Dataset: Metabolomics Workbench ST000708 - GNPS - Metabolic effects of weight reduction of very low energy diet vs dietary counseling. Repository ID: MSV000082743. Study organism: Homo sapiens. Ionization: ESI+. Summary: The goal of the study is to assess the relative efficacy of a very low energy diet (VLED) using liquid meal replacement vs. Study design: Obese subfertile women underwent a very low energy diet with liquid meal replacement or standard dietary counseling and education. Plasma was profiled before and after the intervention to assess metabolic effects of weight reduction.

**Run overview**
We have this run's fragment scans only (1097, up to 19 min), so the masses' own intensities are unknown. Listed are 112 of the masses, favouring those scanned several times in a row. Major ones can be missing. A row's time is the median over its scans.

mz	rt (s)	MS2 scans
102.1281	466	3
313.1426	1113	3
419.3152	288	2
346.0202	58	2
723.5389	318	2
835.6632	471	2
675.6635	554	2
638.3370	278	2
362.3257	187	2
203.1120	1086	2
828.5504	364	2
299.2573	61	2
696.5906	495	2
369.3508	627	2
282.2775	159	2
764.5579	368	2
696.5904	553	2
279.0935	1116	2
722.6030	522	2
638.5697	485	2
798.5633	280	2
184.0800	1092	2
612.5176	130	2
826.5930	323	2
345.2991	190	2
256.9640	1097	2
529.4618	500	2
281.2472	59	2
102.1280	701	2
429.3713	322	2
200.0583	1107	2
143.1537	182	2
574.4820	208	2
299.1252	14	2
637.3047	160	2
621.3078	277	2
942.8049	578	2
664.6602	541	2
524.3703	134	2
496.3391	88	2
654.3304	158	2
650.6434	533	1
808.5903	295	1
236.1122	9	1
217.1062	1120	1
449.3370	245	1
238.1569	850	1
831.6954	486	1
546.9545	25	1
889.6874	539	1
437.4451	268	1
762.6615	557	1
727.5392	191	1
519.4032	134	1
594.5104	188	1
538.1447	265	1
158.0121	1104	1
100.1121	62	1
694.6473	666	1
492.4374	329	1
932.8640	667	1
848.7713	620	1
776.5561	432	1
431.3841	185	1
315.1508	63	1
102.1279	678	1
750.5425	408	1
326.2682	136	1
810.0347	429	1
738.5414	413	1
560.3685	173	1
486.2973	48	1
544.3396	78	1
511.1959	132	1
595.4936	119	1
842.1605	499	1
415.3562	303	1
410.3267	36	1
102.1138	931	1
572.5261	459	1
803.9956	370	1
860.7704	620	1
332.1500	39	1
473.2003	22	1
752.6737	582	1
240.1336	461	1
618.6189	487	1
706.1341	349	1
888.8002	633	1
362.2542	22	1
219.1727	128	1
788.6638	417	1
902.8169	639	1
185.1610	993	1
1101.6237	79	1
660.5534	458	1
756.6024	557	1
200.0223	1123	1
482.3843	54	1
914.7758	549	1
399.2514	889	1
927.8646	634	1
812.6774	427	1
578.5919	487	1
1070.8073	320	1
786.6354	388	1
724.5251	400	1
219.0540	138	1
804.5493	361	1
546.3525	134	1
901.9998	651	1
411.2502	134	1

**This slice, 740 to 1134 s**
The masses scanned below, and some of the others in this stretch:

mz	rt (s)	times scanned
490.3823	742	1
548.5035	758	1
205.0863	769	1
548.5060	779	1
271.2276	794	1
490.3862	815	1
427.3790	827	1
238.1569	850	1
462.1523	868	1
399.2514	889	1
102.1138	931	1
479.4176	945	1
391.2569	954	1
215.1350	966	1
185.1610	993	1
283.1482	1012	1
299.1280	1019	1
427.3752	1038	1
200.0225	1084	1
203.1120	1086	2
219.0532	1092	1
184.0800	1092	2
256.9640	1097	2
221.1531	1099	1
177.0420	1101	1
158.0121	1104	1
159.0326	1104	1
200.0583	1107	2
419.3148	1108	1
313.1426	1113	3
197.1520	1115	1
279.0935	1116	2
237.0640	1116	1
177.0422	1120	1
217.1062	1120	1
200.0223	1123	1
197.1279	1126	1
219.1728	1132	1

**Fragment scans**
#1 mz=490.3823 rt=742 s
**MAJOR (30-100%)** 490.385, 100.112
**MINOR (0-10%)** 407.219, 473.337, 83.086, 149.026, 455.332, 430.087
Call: Formula candidates: C29H52N3OS+, score 0.34. Small ions: 100.112 C6H14N+, 83.086 C6H11+.

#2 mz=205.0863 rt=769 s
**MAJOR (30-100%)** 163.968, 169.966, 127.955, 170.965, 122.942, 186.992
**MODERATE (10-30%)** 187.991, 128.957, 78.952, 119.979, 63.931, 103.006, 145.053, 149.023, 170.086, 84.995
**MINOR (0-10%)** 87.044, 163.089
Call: Losses from the precursor: C4H8 to 149.023. Small ions: 87.044 C4H7O2+.

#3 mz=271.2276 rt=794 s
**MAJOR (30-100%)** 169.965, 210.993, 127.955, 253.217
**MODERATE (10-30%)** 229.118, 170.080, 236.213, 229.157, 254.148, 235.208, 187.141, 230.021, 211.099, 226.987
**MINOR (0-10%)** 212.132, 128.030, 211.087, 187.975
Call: Losses from the precursor: H2O to 253.217.

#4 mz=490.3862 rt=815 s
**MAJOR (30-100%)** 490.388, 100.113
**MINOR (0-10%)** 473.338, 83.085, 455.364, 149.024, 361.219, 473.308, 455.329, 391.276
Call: Small ions: 100.113 C6H14N+, 83.085 C6H11+.

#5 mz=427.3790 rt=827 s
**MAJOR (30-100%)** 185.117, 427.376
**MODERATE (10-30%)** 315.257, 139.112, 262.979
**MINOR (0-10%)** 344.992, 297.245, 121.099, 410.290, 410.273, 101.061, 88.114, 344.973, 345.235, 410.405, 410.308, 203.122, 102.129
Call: Likely formula C26H50O4 ([M+H]+, ion C26H51O4+). Class: Fatty Acyls. A better scan would help confirm this.
Fragment ions: 427.376: C26H51O4+ (precursor); 185.117: C10H17O3+; 139.112: C9H15O+; 101.061: C5H9O2+

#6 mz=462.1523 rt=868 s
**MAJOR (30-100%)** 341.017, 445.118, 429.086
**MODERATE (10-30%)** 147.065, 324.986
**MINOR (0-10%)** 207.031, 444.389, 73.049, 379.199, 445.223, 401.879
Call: Likely siloxane background ion.

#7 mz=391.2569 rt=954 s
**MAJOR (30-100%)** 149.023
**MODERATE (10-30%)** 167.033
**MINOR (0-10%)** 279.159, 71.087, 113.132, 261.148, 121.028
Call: Formula candidates: C22H35N2O4+, score 0.19.

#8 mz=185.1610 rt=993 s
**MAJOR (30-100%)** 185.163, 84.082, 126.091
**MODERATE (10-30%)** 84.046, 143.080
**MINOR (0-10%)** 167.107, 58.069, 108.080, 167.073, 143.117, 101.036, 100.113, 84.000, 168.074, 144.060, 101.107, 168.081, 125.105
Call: Not annotated.

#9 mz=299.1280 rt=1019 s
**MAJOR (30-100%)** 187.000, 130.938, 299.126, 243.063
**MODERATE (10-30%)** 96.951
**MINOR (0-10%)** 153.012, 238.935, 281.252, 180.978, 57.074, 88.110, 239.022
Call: Likely formula C12H27O2PS2 ([M+H]+, ion C12H28O2PS2+).
Fragment ions: 299.126: C12H28O2PS2+ (precursor); 243.063: C8H20O2PS2+; 187.000: C4H12O2PS2+; 130.938: H4O2PS2+; 96.951: H2O2PS+

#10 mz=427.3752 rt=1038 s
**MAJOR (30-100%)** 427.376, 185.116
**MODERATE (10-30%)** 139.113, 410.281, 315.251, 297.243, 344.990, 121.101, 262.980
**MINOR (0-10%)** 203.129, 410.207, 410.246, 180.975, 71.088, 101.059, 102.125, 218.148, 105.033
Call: Likely formula C26H50O4 ([M+H]+, ion C26H51O4+). Class: Fatty Acyls.
Fragment ions: 427.376: C26H51O4+ (precursor); 315.251: C18H35O4+; 297.243: C18H33O3+; 185.116: C10H17O3+; 121.101: C9H13+

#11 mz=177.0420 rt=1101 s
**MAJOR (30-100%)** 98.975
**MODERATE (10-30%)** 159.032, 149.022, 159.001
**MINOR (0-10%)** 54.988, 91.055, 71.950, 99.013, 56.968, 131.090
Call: Likely metal adduct ion.

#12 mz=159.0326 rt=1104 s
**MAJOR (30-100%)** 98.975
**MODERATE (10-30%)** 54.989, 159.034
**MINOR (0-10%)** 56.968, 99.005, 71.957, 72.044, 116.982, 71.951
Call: Likely inorganic or metal-containing ion.

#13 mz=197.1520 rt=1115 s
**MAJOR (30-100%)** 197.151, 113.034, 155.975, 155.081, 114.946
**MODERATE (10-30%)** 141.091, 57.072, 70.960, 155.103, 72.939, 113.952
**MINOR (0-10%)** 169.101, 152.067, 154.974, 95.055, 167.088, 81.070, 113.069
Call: Small ions: 81.070 C6H9+.

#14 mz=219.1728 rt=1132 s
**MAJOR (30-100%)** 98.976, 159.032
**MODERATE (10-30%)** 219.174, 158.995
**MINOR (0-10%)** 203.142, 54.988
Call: Tentative composition C15H23O+. This spectrum alone may not be enough to confirm it. Much of the strong signal is not assigned to this ion.

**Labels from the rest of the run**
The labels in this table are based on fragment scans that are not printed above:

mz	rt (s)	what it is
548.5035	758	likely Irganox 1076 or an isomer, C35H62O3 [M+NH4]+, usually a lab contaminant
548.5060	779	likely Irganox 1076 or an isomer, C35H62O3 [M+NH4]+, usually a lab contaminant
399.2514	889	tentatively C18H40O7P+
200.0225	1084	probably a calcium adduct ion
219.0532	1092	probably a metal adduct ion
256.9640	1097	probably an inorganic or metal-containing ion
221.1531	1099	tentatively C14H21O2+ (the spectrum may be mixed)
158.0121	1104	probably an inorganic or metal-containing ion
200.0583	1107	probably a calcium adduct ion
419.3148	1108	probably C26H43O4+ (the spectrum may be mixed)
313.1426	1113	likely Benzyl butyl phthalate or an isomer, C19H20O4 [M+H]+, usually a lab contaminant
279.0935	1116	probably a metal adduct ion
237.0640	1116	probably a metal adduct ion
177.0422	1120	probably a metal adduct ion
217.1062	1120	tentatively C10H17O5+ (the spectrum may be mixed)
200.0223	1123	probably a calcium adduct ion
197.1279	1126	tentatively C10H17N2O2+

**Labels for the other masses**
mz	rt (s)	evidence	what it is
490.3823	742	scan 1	unlabelled
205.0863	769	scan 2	unlabelled
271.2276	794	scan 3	unlabelled
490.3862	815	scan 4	unlabelled
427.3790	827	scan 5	probably C26H50O4 [M+H]+
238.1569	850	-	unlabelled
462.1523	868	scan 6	probably a siloxane background ion
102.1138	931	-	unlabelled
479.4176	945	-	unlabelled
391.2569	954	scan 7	unlabelled
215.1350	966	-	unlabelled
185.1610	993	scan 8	unlabelled
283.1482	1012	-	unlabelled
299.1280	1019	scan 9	probably C12H27O2PS2 [M+H]+
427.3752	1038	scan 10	probably C26H50O4 [M+H]+
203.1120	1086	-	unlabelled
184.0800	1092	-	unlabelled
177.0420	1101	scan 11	probably a metal adduct ion
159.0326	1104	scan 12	probably an inorganic or metal-containing ion
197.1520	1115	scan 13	unlabelled
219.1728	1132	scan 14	tentatively C15H23O+ (the spectrum may be mixed)